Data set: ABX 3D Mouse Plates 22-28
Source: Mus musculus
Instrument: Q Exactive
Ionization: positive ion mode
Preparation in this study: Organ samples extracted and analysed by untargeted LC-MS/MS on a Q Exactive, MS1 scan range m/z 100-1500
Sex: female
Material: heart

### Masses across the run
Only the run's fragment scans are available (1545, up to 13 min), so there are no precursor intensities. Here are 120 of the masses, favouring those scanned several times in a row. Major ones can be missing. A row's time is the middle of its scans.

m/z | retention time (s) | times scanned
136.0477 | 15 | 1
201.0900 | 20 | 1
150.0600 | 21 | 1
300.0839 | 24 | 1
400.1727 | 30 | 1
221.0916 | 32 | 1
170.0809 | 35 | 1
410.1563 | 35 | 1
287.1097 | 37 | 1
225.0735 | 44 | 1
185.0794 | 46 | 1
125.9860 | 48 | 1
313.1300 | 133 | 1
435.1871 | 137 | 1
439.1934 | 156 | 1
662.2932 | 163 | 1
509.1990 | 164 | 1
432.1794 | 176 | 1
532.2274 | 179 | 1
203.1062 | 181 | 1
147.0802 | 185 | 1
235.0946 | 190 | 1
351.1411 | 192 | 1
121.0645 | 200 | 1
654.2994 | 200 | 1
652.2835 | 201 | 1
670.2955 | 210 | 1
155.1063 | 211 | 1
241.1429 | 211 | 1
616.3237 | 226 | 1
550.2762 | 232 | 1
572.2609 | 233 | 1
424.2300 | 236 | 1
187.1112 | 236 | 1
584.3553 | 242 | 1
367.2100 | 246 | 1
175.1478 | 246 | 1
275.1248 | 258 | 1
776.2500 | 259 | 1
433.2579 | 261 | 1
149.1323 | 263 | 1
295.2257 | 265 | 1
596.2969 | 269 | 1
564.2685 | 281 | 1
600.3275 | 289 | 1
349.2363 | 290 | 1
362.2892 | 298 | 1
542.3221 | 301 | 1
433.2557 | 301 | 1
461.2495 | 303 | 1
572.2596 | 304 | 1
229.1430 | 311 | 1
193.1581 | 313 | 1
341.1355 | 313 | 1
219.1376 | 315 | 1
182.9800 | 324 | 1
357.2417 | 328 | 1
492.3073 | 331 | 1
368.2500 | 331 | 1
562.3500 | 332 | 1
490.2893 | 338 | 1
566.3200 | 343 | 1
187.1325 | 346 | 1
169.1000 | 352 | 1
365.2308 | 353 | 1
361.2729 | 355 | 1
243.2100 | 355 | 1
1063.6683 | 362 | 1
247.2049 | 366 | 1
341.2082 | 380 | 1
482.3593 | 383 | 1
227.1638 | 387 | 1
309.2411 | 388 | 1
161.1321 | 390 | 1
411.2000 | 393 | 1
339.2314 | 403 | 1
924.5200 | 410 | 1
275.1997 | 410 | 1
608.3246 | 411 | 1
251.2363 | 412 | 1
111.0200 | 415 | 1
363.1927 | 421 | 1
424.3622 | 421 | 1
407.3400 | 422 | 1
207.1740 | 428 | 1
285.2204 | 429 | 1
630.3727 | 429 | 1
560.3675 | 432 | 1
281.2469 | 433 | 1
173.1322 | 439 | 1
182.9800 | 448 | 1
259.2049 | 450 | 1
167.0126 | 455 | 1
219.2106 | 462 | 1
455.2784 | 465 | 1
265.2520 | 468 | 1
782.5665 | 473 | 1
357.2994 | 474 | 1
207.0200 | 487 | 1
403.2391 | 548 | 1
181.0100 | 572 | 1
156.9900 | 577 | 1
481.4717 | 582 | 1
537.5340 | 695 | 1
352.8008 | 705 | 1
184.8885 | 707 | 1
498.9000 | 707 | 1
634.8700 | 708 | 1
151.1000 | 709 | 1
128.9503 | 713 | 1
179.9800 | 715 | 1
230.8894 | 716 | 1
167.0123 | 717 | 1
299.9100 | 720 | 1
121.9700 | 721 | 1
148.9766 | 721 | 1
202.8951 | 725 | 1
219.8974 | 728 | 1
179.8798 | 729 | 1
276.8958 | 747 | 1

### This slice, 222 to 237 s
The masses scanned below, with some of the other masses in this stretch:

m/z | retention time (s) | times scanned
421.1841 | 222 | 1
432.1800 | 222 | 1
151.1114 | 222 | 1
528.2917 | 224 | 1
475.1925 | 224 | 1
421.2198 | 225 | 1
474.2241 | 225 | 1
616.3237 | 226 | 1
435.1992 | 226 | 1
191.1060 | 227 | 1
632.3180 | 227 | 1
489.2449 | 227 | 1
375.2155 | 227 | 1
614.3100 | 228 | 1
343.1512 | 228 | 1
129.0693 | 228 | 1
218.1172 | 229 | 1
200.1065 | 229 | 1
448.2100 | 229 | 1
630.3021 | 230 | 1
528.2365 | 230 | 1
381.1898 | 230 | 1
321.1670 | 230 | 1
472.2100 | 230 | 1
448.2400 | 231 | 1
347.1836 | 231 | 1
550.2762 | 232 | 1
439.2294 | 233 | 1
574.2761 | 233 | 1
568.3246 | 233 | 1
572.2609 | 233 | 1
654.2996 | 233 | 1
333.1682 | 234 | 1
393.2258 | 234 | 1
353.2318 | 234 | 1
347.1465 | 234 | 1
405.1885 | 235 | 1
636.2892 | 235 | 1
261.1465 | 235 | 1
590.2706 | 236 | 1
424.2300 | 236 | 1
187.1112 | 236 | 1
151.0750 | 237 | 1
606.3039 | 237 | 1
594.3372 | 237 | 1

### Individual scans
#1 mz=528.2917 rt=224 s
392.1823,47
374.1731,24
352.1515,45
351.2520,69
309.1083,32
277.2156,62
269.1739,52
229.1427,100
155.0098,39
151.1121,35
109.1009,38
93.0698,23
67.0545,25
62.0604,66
Assigned ions: 352.1515 C14H27NO7P+, 351.2520 C21H35O4+, 277.2156 C18H29O2+, 269.1739 C15H25O4+, 229.1427 C12H21O4+, 62.0604 C2H8NO+. Best ion formula, uncertain: C23H47NO10P+.

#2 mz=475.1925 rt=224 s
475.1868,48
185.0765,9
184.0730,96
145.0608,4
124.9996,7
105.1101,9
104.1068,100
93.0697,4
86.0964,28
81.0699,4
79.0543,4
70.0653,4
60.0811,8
Small ions: 104.1068 C5H14NO+, 86.0964 C5H12N+, 60.0811 C3H10N+. Possible markers: 104.1068 (choline).

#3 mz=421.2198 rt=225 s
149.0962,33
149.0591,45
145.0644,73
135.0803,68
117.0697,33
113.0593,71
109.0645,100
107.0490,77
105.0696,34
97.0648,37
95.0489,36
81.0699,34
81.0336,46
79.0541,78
Small ions: 135.0803 C9H11O+, 113.0593 C6H9O2+, 109.0645 C7H9O+, 107.0490 C7H7O+, 79.0541 C6H7+.

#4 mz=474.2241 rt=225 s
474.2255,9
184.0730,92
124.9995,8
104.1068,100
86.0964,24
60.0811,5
Assigned product ions: 184.0730 C5H15NO4P+, 104.1068 C5H14NO+, 86.0964 C5H12N+. Best ion formula, uncertain: C22H37NO8P+.
Candidates for C22H37NO8P [M+H]+, with the chance of each:
- CCC=CC=CC(=O)OCC(COP(=O)(O)OCC[N+](C)(C)C)OC(=O)C=CC=CCC, p=36%
- not listed, p=64%

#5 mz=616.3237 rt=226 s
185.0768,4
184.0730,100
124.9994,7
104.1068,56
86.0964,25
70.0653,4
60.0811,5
Peaks explained: 184.0730 C5H15NO4P+, 104.1068 C5H14NO+. A weak lead: LPC 22:6;O3, C30H50NO10P, [M+H]+.

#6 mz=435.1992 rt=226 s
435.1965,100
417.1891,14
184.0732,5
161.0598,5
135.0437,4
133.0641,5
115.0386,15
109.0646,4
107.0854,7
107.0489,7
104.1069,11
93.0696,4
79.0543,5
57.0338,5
Losses from the precursor: H2O to 417.1891. Small ions: 115.0386 C5H7O3+, 107.0854 C8H11+, 107.0489 C7H7O+, 104.1069 C5H14NO+, 57.0338 C3H5O+. Possible markers: 104.1069 (choline).

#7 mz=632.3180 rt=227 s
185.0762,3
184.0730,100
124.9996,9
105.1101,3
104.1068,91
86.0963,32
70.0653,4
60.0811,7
Best ion formula, uncertain: C30H51NO11P+. This ion alone may not settle the call.

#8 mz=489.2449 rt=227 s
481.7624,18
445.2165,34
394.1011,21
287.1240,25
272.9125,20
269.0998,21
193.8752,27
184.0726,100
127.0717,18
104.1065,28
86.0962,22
Small ions: 104.1065 C5H14NO+, 86.0962 C5H12N+. Possible markers: 104.1065 (choline).

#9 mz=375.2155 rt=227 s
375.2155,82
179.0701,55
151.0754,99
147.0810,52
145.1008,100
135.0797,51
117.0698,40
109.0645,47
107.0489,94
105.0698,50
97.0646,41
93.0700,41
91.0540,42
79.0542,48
Fragment formulas: 179.0701 C10H11O3+, 151.0754 C9H11O2+, 147.0810 C10H11O+, 145.1008 C11H13+, 135.0797 C9H11O+, 107.0489 C7H7O+. Level 4: C22H31O5+.

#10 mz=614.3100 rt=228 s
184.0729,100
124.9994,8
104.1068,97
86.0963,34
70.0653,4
Fragment formulas: 184.0729 C5H15NO4P+, 104.1068 C5H14NO+, 86.0963 C5H12N+. Best ion formula, uncertain: C30H49NO10P+.

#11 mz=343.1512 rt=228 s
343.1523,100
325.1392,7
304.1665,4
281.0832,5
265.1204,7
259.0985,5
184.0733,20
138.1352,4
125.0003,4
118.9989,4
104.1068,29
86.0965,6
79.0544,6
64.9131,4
Small ions: 104.1068 C5H14NO+, 86.0965 C5H12N+, 79.0544 C6H7+. Possible markers: 104.1068 (choline).

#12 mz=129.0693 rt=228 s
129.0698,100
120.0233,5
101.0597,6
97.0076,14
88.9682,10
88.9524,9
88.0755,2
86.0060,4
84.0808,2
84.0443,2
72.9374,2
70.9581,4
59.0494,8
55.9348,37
Unassigned.

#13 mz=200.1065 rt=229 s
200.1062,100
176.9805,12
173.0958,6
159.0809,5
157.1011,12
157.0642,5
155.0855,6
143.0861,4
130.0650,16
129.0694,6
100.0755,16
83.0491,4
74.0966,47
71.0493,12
Fragments: 157.1011 C12H13+, 130.0650 C9H8N+, 100.0755 C5H10NO+. The ion is C13H14NO+.
Candidates for C13H13NO [M+H]+, with the chance of each:
- 4-oxo-1-phenylcyclohexane-1-carbonitrile, N#CC1(c2ccccc2)CCC(=O)CC1, p=7%
- 5-(1H-indol-3-yl)pent-1-en-3-one, C=CC(=O)CCc1c[nH]c2ccccc12, p=4%
- not listed, p=89%

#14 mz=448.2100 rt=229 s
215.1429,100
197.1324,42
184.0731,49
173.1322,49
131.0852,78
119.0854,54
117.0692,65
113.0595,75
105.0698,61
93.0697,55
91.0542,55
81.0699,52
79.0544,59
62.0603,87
Tentative formulas, best first: C27H30NO5+ 0.42; C19H34N3O7S+ 0.41. Small ions: 131.0852 C10H11+, 117.0692 C9H9+, 113.0595 C6H9O2+, 105.0698 C8H9+, 62.0603 C2H8NO+.

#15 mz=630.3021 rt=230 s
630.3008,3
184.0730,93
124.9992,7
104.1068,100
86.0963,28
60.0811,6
Tentative formulas, best first: C30H49NO11P+ 0.62; C35H45NNaO8+ 0.33. If C30H49NO11P+: peaks explained: 184.0730 C5H15NO4P+, 124.9992 C2H6O4P+, 104.1068 C5H14NO+, 86.0963 C5H12N+.

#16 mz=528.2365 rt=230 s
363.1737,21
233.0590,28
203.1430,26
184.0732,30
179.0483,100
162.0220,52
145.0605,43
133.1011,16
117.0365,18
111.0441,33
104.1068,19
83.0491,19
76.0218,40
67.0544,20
Tentative formulas, best first: C24H38N3O8S+ 0.41. Small ions: 145.0605 C5H9N2O3+, 111.0441 C6H7O2+, 104.1068 C5H14NO+, 83.0491 C5H7O+, 67.0544 C5H7+. Possible markers: 104.1068 (choline).

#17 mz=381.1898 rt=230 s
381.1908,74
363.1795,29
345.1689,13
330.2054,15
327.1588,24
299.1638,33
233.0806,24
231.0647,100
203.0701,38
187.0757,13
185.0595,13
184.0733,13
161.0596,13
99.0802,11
Fragments: 363.1795 C20H27O6+, 299.1638 C19H23O3+, 233.0806 C13H13O4+, 203.0701 C12H11O3+. C20H29O7+; most likely C20H28O7 as [M+H]+. No structure assigned.
Candidates for C20H28O7 [M+H]+, with the chance of each:
- Chaparrin, CC1=CC(O)C(O)C2(C)C1CC1OC(=O)CC3C(C)C(O)C4(O)OCC13C42, p=16%
- Maoyecrystal D, CC1(C)CCC2OC(=O)C34CC(CC(O)C3C23COC(O)C13)C(CO)C4=O, p=4%
- not listed, p=80%

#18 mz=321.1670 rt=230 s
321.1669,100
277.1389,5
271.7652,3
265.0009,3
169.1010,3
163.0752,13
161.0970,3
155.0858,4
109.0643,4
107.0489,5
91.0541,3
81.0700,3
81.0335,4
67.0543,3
Best ion formula, uncertain: C16H26NaO5+. This scan alone may not settle the call.

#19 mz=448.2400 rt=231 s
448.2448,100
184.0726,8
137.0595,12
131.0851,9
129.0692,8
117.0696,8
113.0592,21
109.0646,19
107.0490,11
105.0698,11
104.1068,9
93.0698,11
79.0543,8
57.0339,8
Small ions: 113.0592 C6H9O2+, 109.0646 C7H9O+, 107.0490 C7H7O+, 105.0698 C8H9+, 93.0698 C7H9+.

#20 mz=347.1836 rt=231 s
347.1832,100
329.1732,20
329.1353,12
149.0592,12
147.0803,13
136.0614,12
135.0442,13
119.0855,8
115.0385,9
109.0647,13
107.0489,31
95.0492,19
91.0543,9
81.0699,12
Best ion formula, uncertain: C20H27O5+.

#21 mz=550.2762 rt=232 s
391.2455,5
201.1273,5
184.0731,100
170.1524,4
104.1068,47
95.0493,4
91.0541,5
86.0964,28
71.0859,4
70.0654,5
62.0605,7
Tentative formulas, best first: C30H41NNaO7+ 0.53. Top candidate: [M+Na]+ of C30H41NO7. If C30H41NNaO7+: assigned product ions: 104.1068 C5H14NO+, 86.0964 C5H12N+.

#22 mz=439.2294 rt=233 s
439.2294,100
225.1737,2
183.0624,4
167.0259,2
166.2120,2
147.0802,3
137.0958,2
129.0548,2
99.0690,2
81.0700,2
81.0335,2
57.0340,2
Peaks explained: 183.0624 C7H12NaO4+, 147.0802 C10H11O+, 81.0700 C6H9+, 81.0335 C5H5O+. Best ion formula, uncertain: C21H36NaO8+.

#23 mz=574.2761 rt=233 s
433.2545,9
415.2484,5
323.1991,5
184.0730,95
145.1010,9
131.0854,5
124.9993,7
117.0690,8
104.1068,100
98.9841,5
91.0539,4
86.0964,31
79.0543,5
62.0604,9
Tentative formulas, best first: C27H45NO10P+ 0.76; C32H41NNaO7+ 0.21. If C27H45NO10P+: fragments: 184.0730 C5H15NO4P+, 104.1068 C5H14NO+.

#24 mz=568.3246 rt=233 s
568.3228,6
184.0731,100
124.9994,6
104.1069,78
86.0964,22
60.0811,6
Fragments: 184.0731 C5H15NO4P+, 104.1069 C5H14NO+. A weak lead: PC 18:1;O2, C26H50NO10P, [M+H]+.

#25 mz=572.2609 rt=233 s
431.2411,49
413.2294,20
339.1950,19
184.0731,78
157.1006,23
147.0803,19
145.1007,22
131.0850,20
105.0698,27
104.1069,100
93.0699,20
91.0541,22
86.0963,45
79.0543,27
Tentative formulas, best first: C27H43NO10P+ 0.77; C32H39NNaO7+ 0.16. Top candidate: [M+H]+ of C27H42NO10P. If C27H43NO10P+: fragments: 184.0731 C5H15NO4P+, 104.1069 C5H14NO+, 86.0963 C5H12N+. Losses from the precursor: C2H8NO4P to 431.2411.

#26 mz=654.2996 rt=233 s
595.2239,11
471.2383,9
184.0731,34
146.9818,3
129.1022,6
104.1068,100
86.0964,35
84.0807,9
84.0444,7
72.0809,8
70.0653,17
Small ions: 104.1068 C5H14NO+, 86.0964 C5H12N+, 84.0807 C5H10N+, 72.0809 C4H10N+, 70.0653 C4H8N+. Possible markers: 104.1068 (choline), 70.0653 (proline immonium).

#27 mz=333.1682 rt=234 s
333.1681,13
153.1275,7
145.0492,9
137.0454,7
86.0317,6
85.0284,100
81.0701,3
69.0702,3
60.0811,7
Peaks explained: 153.1275 C10H17O+, 145.0492 C6H9O4+, 85.0284 C4H5O2+. Best ion formula, uncertain: C19H25O5+.

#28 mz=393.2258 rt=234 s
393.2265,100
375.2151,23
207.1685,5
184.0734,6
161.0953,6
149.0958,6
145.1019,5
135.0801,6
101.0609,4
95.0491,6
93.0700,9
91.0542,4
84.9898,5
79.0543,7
Fragment formulas: 375.2151 C22H31O5+, 93.0700 C7H9+. Best ion formula, uncertain: C22H33O6+.

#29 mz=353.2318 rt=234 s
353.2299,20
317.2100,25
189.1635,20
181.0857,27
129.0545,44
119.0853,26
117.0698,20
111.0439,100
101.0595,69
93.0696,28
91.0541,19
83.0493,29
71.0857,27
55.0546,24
Assigned ions: 111.0439 C6H7O2+, 101.0595 C5H9O2+. The ion is C20H33O5+.

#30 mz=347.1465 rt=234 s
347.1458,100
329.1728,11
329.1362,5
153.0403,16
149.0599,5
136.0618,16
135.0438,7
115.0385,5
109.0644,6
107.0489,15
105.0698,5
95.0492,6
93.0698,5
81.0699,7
Best ion formula, uncertain: C17H24NaO6+. This scan alone may not settle the call.

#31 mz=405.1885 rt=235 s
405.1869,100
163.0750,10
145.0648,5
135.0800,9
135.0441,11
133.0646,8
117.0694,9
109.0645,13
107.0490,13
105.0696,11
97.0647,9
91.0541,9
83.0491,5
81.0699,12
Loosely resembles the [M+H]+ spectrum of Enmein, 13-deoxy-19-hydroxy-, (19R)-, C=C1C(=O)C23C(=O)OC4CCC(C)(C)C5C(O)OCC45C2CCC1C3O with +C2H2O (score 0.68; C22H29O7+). Tentative formulas, best first: C22H29O7+ 0.71; C15H34O10P+ 0.11. Top candidate: [M+H]+ of C22H28O7. If C22H29O7+: assigned product ions: 109.0645 C7H9O+, 107.0490 C7H7O+, 81.0699 C6H9+.

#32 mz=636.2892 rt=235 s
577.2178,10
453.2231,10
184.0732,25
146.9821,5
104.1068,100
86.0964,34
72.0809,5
Best ion formula, uncertain: C30H48NNaO10P+. This ion alone may not settle the call.

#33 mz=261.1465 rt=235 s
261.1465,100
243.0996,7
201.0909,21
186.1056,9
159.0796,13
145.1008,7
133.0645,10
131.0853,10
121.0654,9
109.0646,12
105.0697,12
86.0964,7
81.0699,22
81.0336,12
Small ions: 131.0853 C10H11+, 109.0646 C7H9O+, 105.0697 C8H9+, 81.0699 C6H9+, 81.0336 C5H5O+.

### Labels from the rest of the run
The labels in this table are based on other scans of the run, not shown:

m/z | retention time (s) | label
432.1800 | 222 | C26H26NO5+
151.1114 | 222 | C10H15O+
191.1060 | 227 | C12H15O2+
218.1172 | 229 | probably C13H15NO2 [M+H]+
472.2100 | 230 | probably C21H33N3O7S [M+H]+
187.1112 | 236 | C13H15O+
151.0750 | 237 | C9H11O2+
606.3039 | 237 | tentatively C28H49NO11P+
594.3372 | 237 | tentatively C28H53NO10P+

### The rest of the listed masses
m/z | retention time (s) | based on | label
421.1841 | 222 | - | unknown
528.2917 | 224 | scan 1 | tentatively C23H47NO10P+
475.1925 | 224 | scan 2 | unknown
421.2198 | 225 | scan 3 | unknown
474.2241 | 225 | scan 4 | tentatively C22H37NO8P+
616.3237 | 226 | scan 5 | tentatively LPC 22:6;O3, C30H50NO10P [M+H]+
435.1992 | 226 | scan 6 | unknown
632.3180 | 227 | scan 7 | tentatively C30H51NO11P+
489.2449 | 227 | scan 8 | unknown
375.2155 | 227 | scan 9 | C22H31O5+
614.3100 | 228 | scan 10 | tentatively C30H49NO10P+
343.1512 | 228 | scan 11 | unknown
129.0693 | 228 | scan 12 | unknown
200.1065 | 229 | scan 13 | C13H14NO+
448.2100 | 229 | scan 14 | unknown
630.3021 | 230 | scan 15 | unknown
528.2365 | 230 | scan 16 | unknown
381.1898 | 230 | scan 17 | probably C20H28O7 [M+H]+
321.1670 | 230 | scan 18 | tentatively C16H26NaO5+
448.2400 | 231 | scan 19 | unknown
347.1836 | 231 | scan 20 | tentatively C20H27O5+
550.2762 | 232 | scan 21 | unknown
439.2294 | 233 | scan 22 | tentatively C21H36NaO8+
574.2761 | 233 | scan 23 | unknown
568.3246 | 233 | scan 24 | tentatively PC 18:1;O2, C26H50NO10P [M+H]+
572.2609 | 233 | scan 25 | unknown
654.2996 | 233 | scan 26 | unknown
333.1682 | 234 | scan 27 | tentatively C19H25O5+
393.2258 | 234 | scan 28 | tentatively C22H33O6+
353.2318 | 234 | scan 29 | C20H33O5+
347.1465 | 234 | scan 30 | tentatively C17H24NaO6+
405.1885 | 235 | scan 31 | unknown
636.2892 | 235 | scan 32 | tentatively C30H48NNaO10P+
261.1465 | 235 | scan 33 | unknown
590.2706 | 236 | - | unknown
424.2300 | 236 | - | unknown